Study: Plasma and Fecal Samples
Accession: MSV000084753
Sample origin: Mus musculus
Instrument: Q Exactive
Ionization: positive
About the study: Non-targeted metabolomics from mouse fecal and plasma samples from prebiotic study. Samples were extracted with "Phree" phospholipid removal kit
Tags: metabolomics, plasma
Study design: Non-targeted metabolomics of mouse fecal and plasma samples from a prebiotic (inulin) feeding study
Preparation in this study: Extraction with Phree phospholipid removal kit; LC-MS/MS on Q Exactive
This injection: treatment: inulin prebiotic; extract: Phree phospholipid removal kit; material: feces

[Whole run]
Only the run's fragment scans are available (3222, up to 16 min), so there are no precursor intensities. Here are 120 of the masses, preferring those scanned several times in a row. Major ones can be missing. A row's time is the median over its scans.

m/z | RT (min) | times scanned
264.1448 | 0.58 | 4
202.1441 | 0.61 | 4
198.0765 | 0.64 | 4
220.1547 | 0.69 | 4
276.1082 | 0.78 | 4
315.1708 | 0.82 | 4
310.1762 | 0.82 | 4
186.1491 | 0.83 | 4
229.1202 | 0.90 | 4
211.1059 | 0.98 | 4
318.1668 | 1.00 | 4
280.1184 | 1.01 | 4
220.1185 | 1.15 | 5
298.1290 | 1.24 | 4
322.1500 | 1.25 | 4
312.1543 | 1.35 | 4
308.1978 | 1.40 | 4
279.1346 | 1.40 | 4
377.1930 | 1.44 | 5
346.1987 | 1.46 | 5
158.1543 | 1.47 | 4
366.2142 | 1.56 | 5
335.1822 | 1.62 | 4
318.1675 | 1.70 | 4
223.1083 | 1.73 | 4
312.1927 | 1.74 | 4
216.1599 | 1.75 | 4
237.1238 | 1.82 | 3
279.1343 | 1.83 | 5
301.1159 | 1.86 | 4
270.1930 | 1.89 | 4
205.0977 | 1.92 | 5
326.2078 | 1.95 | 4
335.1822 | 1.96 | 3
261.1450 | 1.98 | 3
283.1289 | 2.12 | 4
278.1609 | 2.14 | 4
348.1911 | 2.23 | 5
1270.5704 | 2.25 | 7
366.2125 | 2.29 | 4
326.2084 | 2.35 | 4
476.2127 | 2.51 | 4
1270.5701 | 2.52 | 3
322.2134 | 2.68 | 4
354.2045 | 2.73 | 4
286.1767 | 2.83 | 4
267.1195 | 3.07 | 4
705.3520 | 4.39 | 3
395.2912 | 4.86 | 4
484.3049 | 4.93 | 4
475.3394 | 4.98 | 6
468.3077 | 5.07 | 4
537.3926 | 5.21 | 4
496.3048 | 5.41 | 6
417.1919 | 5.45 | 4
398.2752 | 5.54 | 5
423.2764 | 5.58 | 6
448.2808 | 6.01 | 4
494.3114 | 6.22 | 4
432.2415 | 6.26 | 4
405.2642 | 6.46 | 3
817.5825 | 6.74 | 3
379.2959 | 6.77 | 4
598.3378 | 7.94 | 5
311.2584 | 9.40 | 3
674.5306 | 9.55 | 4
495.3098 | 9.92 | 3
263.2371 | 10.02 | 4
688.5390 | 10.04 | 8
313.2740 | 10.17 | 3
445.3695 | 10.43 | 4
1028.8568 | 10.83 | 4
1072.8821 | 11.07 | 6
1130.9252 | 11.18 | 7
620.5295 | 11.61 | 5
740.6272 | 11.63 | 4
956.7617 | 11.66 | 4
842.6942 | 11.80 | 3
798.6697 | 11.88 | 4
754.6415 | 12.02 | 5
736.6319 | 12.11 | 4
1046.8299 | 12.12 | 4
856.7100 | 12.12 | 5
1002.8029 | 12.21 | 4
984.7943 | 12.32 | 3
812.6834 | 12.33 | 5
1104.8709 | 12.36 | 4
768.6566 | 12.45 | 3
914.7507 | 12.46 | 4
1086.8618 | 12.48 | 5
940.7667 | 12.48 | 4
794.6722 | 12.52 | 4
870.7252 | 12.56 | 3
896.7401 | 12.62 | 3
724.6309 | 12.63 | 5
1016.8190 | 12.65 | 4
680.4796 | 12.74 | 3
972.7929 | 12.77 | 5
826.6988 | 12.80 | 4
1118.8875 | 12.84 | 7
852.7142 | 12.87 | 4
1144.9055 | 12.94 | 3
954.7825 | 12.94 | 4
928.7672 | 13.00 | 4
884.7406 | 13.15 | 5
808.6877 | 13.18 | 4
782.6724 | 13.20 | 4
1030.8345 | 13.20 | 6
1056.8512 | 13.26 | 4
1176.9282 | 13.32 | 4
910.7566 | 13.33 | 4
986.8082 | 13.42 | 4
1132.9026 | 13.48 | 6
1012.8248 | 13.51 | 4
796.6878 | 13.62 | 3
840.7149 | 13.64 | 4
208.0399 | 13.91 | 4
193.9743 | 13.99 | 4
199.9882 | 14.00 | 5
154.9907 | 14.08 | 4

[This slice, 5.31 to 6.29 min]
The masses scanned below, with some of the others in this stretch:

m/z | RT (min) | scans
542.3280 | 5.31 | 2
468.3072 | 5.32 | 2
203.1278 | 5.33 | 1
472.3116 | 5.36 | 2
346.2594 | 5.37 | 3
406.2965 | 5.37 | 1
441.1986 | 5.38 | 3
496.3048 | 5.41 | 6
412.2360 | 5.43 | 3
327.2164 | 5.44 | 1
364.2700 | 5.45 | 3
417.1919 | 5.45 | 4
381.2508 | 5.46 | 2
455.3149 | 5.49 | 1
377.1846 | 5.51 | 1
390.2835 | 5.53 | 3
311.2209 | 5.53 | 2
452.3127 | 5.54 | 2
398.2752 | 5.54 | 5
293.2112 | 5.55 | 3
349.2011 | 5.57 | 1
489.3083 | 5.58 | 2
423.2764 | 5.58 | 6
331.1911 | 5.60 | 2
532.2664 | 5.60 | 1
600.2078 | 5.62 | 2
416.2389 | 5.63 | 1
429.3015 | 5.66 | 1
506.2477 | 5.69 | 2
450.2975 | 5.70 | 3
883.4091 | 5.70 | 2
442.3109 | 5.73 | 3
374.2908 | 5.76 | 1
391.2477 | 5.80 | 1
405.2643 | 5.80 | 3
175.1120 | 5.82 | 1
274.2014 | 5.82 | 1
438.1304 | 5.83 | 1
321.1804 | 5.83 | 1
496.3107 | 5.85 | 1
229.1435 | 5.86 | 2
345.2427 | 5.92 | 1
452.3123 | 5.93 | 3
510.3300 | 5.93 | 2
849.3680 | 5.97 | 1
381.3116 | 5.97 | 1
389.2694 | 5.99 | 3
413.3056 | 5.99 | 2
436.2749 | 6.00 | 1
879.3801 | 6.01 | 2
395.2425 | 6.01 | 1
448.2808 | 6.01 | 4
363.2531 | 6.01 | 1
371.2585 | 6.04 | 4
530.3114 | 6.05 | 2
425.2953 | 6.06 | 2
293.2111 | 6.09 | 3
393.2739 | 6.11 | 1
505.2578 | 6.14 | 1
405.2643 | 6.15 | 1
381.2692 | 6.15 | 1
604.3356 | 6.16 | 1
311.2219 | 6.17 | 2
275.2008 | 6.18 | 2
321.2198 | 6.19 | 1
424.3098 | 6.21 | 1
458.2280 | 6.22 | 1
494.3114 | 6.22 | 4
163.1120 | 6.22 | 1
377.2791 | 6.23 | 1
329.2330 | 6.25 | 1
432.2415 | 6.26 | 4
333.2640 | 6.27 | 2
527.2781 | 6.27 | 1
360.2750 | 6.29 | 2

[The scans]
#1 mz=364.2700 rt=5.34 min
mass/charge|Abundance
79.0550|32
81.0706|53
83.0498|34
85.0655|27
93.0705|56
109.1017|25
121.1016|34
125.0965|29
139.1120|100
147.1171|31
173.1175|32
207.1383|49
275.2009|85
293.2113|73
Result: Tentatively the lipid FA 18:1;O4 (C18H34O6, [M+NH4]+).
Fragment ions:
  79.0550: C6H7+
  81.0706: C6H9+
  83.0498: C5H7O+
  85.0655: C5H9O+
  93.0705: C7H9+
  109.1017: C8H13+
  121.1016: C9H13+
  125.0965: C8H13O+
  139.1120: C9H15O+
  147.1171: C11H15+
  173.1175: C9H17O3+
  275.2009: C18H27O2+
  293.2113: C18H29O3+

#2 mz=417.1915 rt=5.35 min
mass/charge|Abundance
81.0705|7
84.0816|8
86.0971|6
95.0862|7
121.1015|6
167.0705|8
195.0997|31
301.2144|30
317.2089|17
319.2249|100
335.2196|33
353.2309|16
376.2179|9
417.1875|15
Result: Ion C18H34NaO7S+, likely [M+Na]+ of C18H34O7S; structure open.
Structure candidates for C18H34O7S [M+Na]+, most likely first:
  8-(3-octyloxiran-2-yl)-8-sulfooctaneperoxoic acid, CCCCCCCCC1OC1C(CCCCCCC(=O)OO)S(=O)(=O)O: 0.05
  8-[3-(1-sulfooctyl)oxiran-2-yl]octaneperoxoic acid, CCCCCCCC(C1OC1CCCCCCCC(=O)OO)S(=O)(=O)O: 0.04
  10-hydroxy-11-(3-pentyloxiran-2-yl)-9-sulfoundecanoic acid, CCCCCC1OC1CC(O)C(CCCCCCCC(=O)O)S(=O)(=O)O: 0.03
  CCCCCC(O)C=CC(O)C(CCCCCCCC(=O)O)S(=O)(=O)O (in silico): 0.03
  something else: 0.85
Fragment ions:
  81.0705: C6H9+
  95.0862: C7H11+
  121.1015: C9H13+
  167.0705: C9H11O3+
  195.0997: C9H16NaO3+
  319.2249: C18H32NaO3+ loss of H2O4S
  335.2196: C18H32NaO4+ loss of H2O3S
  353.2309: C18H34NaO5+ loss of O2S

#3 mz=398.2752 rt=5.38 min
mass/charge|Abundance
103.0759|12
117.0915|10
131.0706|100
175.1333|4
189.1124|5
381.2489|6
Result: Ion C18H40NO8+, likely [M+NH4]+ of C18H36O8; structure open.
Structure candidates for C18H36O8 [M+NH4]+, most likely first:
  CC(O)COC(C)COC(C)COC(C)COC(C)COC(C)C(=O)O (in silico): 0.14
  CC(O)COC(C)COC(C)COC(C)C(=O)OC(C)COC(C)CO: 0.05
  something else: 0.81
Fragment ions:
  103.0759: C5H11O2+
  117.0915: C6H13O2+
  131.0706: C6H11O3+
  175.1333: C9H19O3+
  189.1124: C9H17O4+
  381.2489: C18H37O8+ loss of NH3

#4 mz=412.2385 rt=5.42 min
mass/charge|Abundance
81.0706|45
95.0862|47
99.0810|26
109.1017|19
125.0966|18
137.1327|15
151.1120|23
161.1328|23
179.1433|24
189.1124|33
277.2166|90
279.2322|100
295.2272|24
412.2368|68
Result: Comes out with scan 2, and together they fit one molecule, C18H34O7S, as [M+Na]+ there and [M+NH4]+ here. So this ion is probably C18H38NO7S+.
Fragment ions:
  81.0706: C6H9+
  95.0862: C7H11+
  99.0810: C6H11O+
  109.1017: C8H13+
  125.0966: C8H13O+
  137.1327: C10H17+
  151.1120: C10H15O+
  161.1328: C12H17+
  179.1433: C12H19O+
  189.1124: C9H17O4+
  412.2368: C18H38NO7S+ (precursor)

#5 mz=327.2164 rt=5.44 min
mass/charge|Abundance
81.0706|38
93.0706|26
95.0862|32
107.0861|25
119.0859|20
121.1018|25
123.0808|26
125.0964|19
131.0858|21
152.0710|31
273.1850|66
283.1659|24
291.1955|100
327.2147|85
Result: Mass differences fit 2 H2O to 291.1955, 3 H2O to 273.1850. Fragments with one fitting formula: 125.0964 C8H13O+, 123.0808 C8H11O+, 121.1018 C9H13+, 119.0859 C9H11+, 107.0861 C8H11+, 95.0862 C7H11+, 93.0706 C7H9+, 81.0706 C6H9+.

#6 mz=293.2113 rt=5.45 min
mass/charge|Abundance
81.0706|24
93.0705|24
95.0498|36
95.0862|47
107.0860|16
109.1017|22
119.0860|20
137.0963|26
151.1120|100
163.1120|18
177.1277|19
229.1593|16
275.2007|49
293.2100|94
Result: Composition C18H29O3+; not identified further.
Fragment ions:
  81.0706: C6H9+
  93.0705: C7H9+
  95.0498: C6H7O+
  95.0862: C7H11+
  107.0860: C8H11+
  109.1017: C8H13+
  119.0860: C9H11+
  137.0963: C9H13O+
  151.1120: C10H15O+
  163.1120: C11H15O+
  177.1277: C12H17O+
  229.1593: C16H21O+
  275.2007: C18H27O2+ loss of H2O
  293.2100: C18H29O3+ (precursor)

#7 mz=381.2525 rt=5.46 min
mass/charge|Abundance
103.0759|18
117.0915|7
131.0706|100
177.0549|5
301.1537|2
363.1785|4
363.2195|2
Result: Fragments with one fitting formula: 131.0706 C6H11O3+, 117.0915 C6H13O2+, 103.0759 C5H11O2+.

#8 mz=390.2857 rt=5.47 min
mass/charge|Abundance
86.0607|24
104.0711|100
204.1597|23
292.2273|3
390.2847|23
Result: Best ion formula, uncertain: C20H40NO6+. This scan alone may not settle the call.
Fragment ions:
  86.0607: C4H8NO+
  104.0711: C4H10NO2+
  204.1597: C10H22NO3+
  390.2847: C20H40NO6+ (precursor)

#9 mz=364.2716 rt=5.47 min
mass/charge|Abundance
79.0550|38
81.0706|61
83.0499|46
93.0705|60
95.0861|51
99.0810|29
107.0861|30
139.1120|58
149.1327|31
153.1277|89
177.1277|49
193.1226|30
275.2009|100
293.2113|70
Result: Tentatively the lipid FA 18:1;O4 (C18H34O6, [M+NH4]+).
Fragment ions:
  79.0550: C6H7+
  81.0706: C6H9+
  83.0499: C5H7O+
  93.0705: C7H9+
  95.0861: C7H11+
  99.0810: C6H11O+
  107.0861: C8H11+
  139.1120: C9H15O+
  149.1327: C11H17+
  153.1277: C10H17O+
  177.1277: C12H17O+
  193.1226: C12H17O2+
  275.2009: C18H27O2+
  293.2113: C18H29O3+

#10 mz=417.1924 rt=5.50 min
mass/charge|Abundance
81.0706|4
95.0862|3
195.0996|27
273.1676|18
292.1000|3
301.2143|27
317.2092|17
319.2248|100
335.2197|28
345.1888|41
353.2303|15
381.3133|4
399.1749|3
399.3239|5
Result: Ion C18H34NaO7S+, likely [M+Na]+ of C18H34O7S; structure open.
Structure candidates for C18H34O7S [M+Na]+, most likely first:
  8-(3-octyloxiran-2-yl)-8-sulfooctaneperoxoic acid, CCCCCCCCC1OC1C(CCCCCCC(=O)OO)S(=O)(=O)O: 0.05
  8-[3-(1-sulfooctyl)oxiran-2-yl]octaneperoxoic acid, CCCCCCCC(C1OC1CCCCCCCC(=O)OO)S(=O)(=O)O: 0.04
  10-hydroxy-11-(3-pentyloxiran-2-yl)-9-sulfoundecanoic acid, CCCCCC1OC1CC(O)C(CCCCCCCC(=O)O)S(=O)(=O)O: 0.03
  CCCCCC(O)C=CC(O)C(CCCCCCCC(=O)O)S(=O)(=O)O (in silico): 0.03
  something else: 0.85
Fragment ions:
  81.0706: C6H9+
  195.0996: C9H16NaO3+
  273.1676: C12H26NaO5+
  319.2248: C18H32NaO3+ loss of H2O4S
  335.2197: C18H32NaO4+ loss of H2O3S
  345.1888: C15H30NaO7+ loss of C3H4S
  353.2303: C18H34NaO5+ loss of O2S

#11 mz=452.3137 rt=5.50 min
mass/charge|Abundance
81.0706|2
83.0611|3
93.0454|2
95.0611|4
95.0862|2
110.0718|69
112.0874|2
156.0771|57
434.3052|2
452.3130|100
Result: Best ion formula, uncertain: C24H42N3O5+. This scan alone may not settle the call.
Fragment ions:
  83.0611: C4H7N2+
  95.0611: C5H7N2+
  110.0718: C5H8N3+
  156.0771: C6H10N3O2+
  452.3130: C24H42N3O5+ (precursor)

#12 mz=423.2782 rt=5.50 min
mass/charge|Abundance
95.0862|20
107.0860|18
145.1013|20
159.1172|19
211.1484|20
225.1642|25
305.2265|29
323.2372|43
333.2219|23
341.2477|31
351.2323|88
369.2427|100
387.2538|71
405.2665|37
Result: Fragments with one fitting formula: 159.1172 C12H15+, 145.1013 C11H13+, 107.0860 C8H11+, 95.0862 C7H11+.

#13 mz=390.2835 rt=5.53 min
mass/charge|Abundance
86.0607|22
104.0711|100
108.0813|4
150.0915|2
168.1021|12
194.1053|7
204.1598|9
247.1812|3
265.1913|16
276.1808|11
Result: Fragments with one fitting formula: 104.0711 C4H10NO2+, 86.0607 C4H8NO+. Tentative formulas, best first: C20H40NO6+, score 0.20.

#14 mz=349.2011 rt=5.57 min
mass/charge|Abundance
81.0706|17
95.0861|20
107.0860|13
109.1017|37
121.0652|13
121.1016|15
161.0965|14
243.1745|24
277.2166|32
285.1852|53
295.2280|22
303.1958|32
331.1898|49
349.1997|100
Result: Composition C20H29O5+; not identified further.
Fragment ions:
  81.0706: C6H9+
  95.0861: C7H11+
  107.0860: C8H11+
  109.1017: C8H13+
  121.0652: C8H9O+
  121.1016: C9H13+
  161.0965: C11H13O+
  243.1745: C17H23O+
  277.2166: C18H29O2+ loss of C2O3
  285.1852: C19H25O2+ loss of CH2O2 + H2O
  303.1958: C19H27O3+ loss of CH2O2
  331.1898: C20H27O4+ loss of H2O
  349.1997: C20H29O5+ (precursor)

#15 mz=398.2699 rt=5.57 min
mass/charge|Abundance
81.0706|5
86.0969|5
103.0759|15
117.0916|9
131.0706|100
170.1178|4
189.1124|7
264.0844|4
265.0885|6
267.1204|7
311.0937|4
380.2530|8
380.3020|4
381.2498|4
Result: Tentative formulas, best first: C25H36NO3+, score 0.55. The first would be C25H35NO3 as [M+H]+. Assuming C25H36NO3+: fragments: 170.1178 C9H16NO2+, 131.0706 C6H11O3+, 117.0916 C6H13O2+, 103.0759 C5H11O2+, 86.0969 C5H12N+, 81.0706 C6H9+.

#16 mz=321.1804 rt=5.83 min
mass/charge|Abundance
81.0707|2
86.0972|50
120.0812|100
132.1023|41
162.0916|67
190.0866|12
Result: [M+H]+ of C17H24N2O4; a weak lead is CC(=O)NC(Cc1ccccc1)C(=O)NC(CC(C)C)C(=O)O or something close to it. Class: Carboxylic acids and derivatives.
Structure candidates for C17H24N2O4 [M+H]+, most likely first:
  CC(=O)NC(Cc1ccccc1)C(=O)NC(CC(C)C)C(=O)O: 0.34
  CCC(C)C(NC(=O)C(Cc1ccccc1)NC(C)=O)C(=O)O (in silico): 0.03
  2-[[(2S)-2-acetamido-3-phenylpropanoyl]amino]hexanoic acid, CCCCC(NC(=O)C(Cc1ccccc1)NC(C)=O)C(=O)O: 0.03
  something else: 0.60
Fragment ions:
  86.0972: C5H12N+
  120.0812: C8H10N+
  132.1023: C6H14NO2+
  162.0916: C10H12NO+
  190.0866: C11H12NO2+

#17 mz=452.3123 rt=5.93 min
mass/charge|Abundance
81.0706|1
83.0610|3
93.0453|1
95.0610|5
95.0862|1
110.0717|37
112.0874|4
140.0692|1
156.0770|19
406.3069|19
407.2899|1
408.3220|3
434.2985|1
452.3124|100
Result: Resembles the [M+H]+ spectrum of FA 14:1 amide of histidine (m/z 364.2595); the precursor differs by +C4H8O2. Formula C24H41N3O5, [M+H]+. The link is tentative.
Fragment ions:
  83.0610: C4H7N2+
  93.0453: C5H5N2+
  95.0610: C5H7N2+
  95.0862: C7H11+
  110.0717: C5H8N3+
  156.0770: C6H10N3O2+
  406.3069: C23H40N3O3+ loss of CH2O2
  452.3124: C24H42N3O5+ (precursor)

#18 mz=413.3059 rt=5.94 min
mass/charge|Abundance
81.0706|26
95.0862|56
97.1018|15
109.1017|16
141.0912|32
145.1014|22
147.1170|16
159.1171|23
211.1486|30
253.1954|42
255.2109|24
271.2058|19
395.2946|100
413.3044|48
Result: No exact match. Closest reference: 9-acetyl-17-hydroxy-10,14-dimethyl-20-oxahexacyclo[11.9.0.0<2,10>.0<4,9>.0<14, 19>.0<19,21>]docosane, CC(=O)C12CCCCC1CC1C3CC4OC45CC(O)CCC5(C)C3CCC12C ([M+H-H2O]+ 369.2788), shifted by +44.0262 (+C2H4O). That gives C27H41O3+. The link is tentative.
Fragment ions:
  81.0706: C6H9+
  95.0862: C7H11+
  109.1017: C8H13+
  145.1014: C11H13+
  147.1170: C11H15+
  159.1171: C12H15+
  211.1486: C16H19+
  271.2058: C19H27O+
  395.2946: C27H39O2+ loss of H2O
  413.3044: C27H41O3+ (precursor)

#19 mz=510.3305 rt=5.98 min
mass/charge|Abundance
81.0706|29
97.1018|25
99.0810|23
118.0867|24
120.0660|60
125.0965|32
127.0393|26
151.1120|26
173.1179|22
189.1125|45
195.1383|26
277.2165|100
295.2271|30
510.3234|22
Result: Composition C24H48NO10+; not identified further.
Fragment ions:
  81.0706: C6H9+
  97.1018: C7H13+
  99.0810: C6H11O+
  125.0965: C8H13O+
  127.0393: C6H7O3+
  151.1120: C10H15O+
  173.1179: C9H17O3+
  189.1125: C9H17O4+
  195.1383: C12H19O2+
  277.2165: C18H29O2+
  510.3234: C24H48NO10+ (precursor)

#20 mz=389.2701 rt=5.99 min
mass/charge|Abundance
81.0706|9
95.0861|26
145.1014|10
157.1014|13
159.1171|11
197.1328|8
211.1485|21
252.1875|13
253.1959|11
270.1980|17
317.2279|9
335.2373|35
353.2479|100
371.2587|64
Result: Composition C24H37O4+; not identified further. Class: Steroids and steroid derivatives.
Fragment ions:
  81.0706: C6H9+
  95.0861: C7H11+
  145.1014: C11H13+
  157.1014: C12H13+
  159.1171: C12H15+
  197.1328: C15H17+
  211.1485: C16H19+
  252.1875: C19H24+•
  253.1959: C19H25+
  270.1980: C19H26O+•
  317.2279: C24H29+
  335.2373: C24H31O+ loss of 3 H2O
  353.2479: C24H33O2+ loss of 2 H2O
  371.2587: C24H35O3+ loss of H2O

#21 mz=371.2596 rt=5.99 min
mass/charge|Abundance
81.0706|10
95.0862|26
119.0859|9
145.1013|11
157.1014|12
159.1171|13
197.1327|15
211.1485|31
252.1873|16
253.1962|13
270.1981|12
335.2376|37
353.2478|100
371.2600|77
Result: Composition C24H35O3+; not identified further.
Fragment ions:
  81.0706: C6H9+
  95.0862: C7H11+
  119.0859: C9H11+
  145.1013: C11H13+
  157.1014: C12H13+
  159.1171: C12H15+
  197.1327: C15H17+
  211.1485: C16H19+
  252.1873: C19H24+•
  253.1962: C19H25+
  270.1981: C19H26O+•
  335.2376: C24H31O+ loss of 2 H2O
  353.2478: C24H33O2+ loss of H2O
  371.2600: C24H35O3+ (precursor)

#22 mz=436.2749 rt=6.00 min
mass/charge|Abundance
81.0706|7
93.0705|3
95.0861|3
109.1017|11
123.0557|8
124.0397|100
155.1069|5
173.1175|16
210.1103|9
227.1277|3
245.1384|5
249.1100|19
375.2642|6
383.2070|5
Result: Fragments with one fitting formula: 124.0397 C6H6NO2+, 123.0557 C6H7N2O+, 109.1017 C8H13+, 81.0706 C6H9+.

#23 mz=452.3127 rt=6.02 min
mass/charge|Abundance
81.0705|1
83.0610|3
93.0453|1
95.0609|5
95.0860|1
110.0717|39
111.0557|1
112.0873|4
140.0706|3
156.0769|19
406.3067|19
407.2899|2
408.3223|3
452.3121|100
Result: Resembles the [M+H]+ spectrum of FA 14:1 amide of histidine (m/z 364.2595); the precursor differs by +C4H8O2. Formula C24H41N3O5, [M+H]+. Treat the relationship as a lead only.
Fragment ions:
  83.0610: C4H7N2+
  93.0453: C5H5N2+
  95.0609: C5H7N2+
  95.0860: C7H11+
  110.0717: C5H8N3+
  156.0769: C6H10N3O2+
  406.3067: C23H40N3O3+ loss of CH2O2
  452.3121: C24H42N3O5+ (precursor)

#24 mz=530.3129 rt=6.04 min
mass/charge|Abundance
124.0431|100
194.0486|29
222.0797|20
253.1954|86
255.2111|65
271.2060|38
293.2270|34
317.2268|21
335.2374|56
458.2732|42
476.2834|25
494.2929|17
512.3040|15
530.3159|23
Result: Ion C27H48NO7S+, likely [M+H]+ of C27H47NO7S; structure open.
Fragment ions:
  124.0431: C3H10NO2S+
  194.0486: C6H12NO4S+
  222.0797: C8H16NO4S+
  253.1954: C19H25+
  255.2111: C19H27+
  271.2060: C19H27O+
  317.2268: C24H29+
  335.2374: C24H31O+
  458.2732: C27H40NO3S+
  476.2834: C27H42NO4S+ loss of 3 H2O
  494.2929: C27H44NO5S+ loss of 2 H2O
  512.3040: C27H46NO6S+ loss of H2O
  530.3159: C27H48NO7S+ (precursor)

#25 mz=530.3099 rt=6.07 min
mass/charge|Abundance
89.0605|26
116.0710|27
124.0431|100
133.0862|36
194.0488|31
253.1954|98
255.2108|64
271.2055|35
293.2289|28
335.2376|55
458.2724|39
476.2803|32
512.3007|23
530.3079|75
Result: Mass differences fit H2O to 512.3007, 3 H2O to 476.2803. Fragments with one fitting formula: 133.0862 C6H13O3+, 116.0710 C5H10NO2+, 89.0605 C4H9O2+.

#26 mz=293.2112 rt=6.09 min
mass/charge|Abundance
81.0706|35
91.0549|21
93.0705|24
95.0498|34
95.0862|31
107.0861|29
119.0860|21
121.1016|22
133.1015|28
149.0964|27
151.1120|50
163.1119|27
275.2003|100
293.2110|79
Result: Composition C18H29O3+; not identified further.
Fragment ions:
  81.0706: C6H9+
  91.0549: C7H7+
  93.0705: C7H9+
  95.0498: C6H7O+
  95.0862: C7H11+
  107.0861: C8H11+
  119.0860: C9H11+
  121.1016: C9H13+
  133.1015: C10H13+
  149.0964: C10H13O+
  151.1120: C10H15O+
  163.1119: C11H15O+
  275.2003: C18H27O2+ loss of H2O
  293.2110: C18H29O3+ (precursor)

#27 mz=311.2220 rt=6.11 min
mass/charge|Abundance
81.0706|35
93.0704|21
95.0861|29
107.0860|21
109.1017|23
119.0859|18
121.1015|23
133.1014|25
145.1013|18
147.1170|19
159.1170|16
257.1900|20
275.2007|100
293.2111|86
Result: Composition C18H31O4+; not identified further.
Fragment ions:
  81.0706: C6H9+
  93.0704: C7H9+
  95.0861: C7H11+
  107.0860: C8H11+
  109.1017: C8H13+
  119.0859: C9H11+
  121.1015: C9H13+
  133.1014: C10H13+
  145.1013: C11H13+
  147.1170: C11H15+
  159.1170: C12H15+
  257.1900: C18H25O+ loss of 3 H2O
  275.2007: C18H27O2+ loss of 2 H2O
  293.2111: C18H29O3+ loss of H2O

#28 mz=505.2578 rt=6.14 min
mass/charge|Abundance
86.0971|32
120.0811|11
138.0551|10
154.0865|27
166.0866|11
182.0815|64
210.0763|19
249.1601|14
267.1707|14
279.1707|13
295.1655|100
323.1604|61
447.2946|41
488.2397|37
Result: Fragments with one fitting formula: 120.0811 C8H10N+, 86.0971 C5H12N+.

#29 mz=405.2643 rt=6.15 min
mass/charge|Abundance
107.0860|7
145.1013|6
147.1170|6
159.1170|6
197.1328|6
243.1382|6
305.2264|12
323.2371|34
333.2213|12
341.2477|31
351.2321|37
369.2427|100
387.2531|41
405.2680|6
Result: Composition C24H37O5+; not identified further. Class: Steroids and steroid derivatives.
Fragment ions:
  107.0860: C8H11+
  145.1013: C11H13+
  147.1170: C11H15+
  159.1170: C12H15+
  197.1328: C15H17+
  243.1382: C16H19O2+
  305.2264: C23H29+
  323.2371: C23H31O+
  333.2213: C24H29O+
  341.2477: C23H33O2+ loss of CH2O2 + H2O
  351.2321: C24H31O2+ loss of 3 H2O
  369.2427: C24H33O3+ loss of 2 H2O
  387.2531: C24H35O4+ loss of H2O
  405.2680: C24H37O5+ (precursor)

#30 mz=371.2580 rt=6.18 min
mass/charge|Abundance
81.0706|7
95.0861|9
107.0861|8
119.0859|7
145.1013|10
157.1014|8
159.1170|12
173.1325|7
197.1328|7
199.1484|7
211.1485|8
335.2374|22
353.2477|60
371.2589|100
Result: Composition C24H35O3+; not identified further.
Fragment ions:
  81.0706: C6H9+
  95.0861: C7H11+
  107.0861: C8H11+
  119.0859: C9H11+
  145.1013: C11H13+
  157.1014: C12H13+
  159.1170: C12H15+
  173.1325: C13H17+
  197.1328: C15H17+
  199.1484: C15H19+
  211.1485: C16H19+
  335.2374: C24H31O+ loss of 2 H2O
  353.2477: C24H33O2+ loss of H2O
  371.2589: C24H35O3+ (precursor)

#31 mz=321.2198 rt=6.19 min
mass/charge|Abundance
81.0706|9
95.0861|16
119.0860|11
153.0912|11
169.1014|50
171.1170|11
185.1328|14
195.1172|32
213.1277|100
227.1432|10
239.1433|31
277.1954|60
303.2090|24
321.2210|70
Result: Best ion formula, uncertain: C23H29O+.
Structure candidates for C23H28O [M+H]+, most likely first:
  CC1=CC2=CCC3=C(CCC45C(=O)CCC4(C)CC=C35)C2(C)CC1: 0.10
  something else: 0.90
Fragment ions:
  81.0706: C6H9+
  95.0861: C7H11+
  119.0860: C9H11+
  169.1014: C13H13+
  171.1170: C13H15+
  185.1328: C14H17+
  195.1172: C15H15+
  213.1277: C15H17O+
  227.1432: C16H19O+ loss of C7H10
  239.1433: C17H19O+ loss of C6H10
  277.1954: C21H25+ loss of C2H4O
  321.2210: C23H29O+ (precursor)

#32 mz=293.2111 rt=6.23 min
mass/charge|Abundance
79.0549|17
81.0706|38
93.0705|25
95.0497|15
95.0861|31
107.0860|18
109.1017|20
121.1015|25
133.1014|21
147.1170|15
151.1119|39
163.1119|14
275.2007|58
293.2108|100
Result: Composition C18H29O3+; not identified further.
Fragment ions:
  79.0549: C6H7+
  81.0706: C6H9+
  93.0705: C7H9+
  95.0497: C6H7O+
  95.0861: C7H11+
  107.0860: C8H11+
  109.1017: C8H13+
  121.1015: C9H13+
  133.1014: C10H13+
  147.1170: C11H15+
  151.1119: C10H15O+
  163.1119: C11H15O+
  275.2007: C18H27O2+ loss of H2O
  293.2108: C18H29O3+ (precursor)

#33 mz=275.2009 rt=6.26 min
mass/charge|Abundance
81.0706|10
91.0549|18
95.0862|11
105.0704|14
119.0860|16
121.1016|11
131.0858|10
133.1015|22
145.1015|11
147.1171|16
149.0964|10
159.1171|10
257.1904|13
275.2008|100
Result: Composition C18H27O2+; not identified further. Possibly formed in the source.
Fragment ions:
  81.0706: C6H9+
  91.0549: C7H7+
  95.0862: C7H11+
  105.0704: C8H9+
  119.0860: C9H11+
  121.1016: C9H13+
  131.0858: C10H11+
  133.1015: C10H13+
  145.1015: C11H13+
  147.1171: C11H15+
  149.0964: C10H13O+
  159.1171: C12H15+
  257.1904: C18H25O+ loss of H2O
  275.2008: C18H27O2+ (precursor)

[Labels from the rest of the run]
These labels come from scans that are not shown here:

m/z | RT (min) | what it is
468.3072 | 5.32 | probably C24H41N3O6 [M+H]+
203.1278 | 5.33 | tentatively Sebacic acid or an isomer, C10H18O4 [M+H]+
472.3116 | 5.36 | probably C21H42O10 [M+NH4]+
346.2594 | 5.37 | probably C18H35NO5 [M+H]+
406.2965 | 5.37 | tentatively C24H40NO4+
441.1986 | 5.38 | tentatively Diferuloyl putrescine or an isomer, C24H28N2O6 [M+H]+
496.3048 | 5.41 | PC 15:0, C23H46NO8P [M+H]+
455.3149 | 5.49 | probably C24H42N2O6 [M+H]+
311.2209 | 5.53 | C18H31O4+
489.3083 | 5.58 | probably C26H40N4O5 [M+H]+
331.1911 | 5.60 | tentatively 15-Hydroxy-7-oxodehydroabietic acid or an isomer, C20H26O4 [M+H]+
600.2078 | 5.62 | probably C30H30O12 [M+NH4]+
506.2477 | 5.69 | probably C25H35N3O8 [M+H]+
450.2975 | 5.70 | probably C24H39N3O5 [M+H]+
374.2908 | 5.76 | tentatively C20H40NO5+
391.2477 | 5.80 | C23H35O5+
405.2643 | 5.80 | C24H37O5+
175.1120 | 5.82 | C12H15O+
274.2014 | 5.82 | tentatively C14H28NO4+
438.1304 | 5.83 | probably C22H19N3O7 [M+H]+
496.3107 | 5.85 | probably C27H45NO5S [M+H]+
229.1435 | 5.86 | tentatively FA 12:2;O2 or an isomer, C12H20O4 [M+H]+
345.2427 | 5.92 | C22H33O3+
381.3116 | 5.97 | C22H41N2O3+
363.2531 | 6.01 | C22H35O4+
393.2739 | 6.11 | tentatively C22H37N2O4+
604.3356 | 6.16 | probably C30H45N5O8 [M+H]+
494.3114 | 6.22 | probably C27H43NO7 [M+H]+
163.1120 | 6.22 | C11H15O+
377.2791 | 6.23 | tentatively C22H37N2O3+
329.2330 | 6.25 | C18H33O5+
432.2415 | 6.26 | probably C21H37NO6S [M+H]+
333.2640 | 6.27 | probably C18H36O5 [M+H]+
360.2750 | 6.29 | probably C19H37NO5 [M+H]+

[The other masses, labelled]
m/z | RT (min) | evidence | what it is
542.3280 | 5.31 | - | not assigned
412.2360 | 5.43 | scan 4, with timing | probably [M+NH4]+ of the molecule that gives 417.1919 (C18H34O7S)
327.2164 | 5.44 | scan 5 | not assigned
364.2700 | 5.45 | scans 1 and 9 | tentatively FA 18:1;O4, C18H34O6 [M+NH4]+
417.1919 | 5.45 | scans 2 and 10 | probably C18H34O7S [M+Na]+
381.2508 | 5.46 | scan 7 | not assigned
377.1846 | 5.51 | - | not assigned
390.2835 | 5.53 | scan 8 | tentatively C20H40NO6+
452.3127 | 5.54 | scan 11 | tentatively C24H42N3O5+
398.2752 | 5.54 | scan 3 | probably C18H36O8 [M+NH4]+
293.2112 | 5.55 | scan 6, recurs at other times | C18H29O3+ (perhaps background, or a peak's tail)
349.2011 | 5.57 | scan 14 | C20H29O5+
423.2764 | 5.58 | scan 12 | not assigned
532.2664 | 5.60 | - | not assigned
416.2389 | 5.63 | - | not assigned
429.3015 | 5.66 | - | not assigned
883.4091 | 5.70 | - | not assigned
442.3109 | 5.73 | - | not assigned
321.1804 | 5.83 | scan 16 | tentatively CC(=O)NC(Cc1ccccc1)C(=O)NC(CC(C)C)C(=O)O or an isomer, C17H24N2O4 [M+H]+
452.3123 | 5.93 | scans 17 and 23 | probably C24H41N3O5 [M+H]+
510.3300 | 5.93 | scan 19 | C24H48NO10+
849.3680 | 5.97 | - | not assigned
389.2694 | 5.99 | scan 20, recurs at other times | C24H37O4+ (perhaps background, or a peak's tail)
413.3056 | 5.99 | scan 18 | C27H41O3+
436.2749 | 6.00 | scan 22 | not assigned
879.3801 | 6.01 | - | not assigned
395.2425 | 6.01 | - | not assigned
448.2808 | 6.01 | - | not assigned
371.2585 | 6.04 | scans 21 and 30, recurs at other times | C24H35O3+ (perhaps background, or a peak's tail)
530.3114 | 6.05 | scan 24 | probably C27H47NO7S [M+H]+
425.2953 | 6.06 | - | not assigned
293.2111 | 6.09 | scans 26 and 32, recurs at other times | C18H29O3+ (perhaps background, or a peak's tail)
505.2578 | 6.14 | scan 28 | not assigned
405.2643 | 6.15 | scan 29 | C24H37O5+
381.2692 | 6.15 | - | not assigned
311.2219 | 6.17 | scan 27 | C18H31O4+
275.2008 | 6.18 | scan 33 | C18H27O2+
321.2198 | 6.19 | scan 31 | tentatively C23H29O+
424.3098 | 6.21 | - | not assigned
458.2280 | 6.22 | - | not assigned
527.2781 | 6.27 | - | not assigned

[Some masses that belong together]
- At 5.45 min, 2 masses probably come from one molecule, C18H34O7S: 417.1919 [M+Na]+ and 412.2360 [M+NH4]+.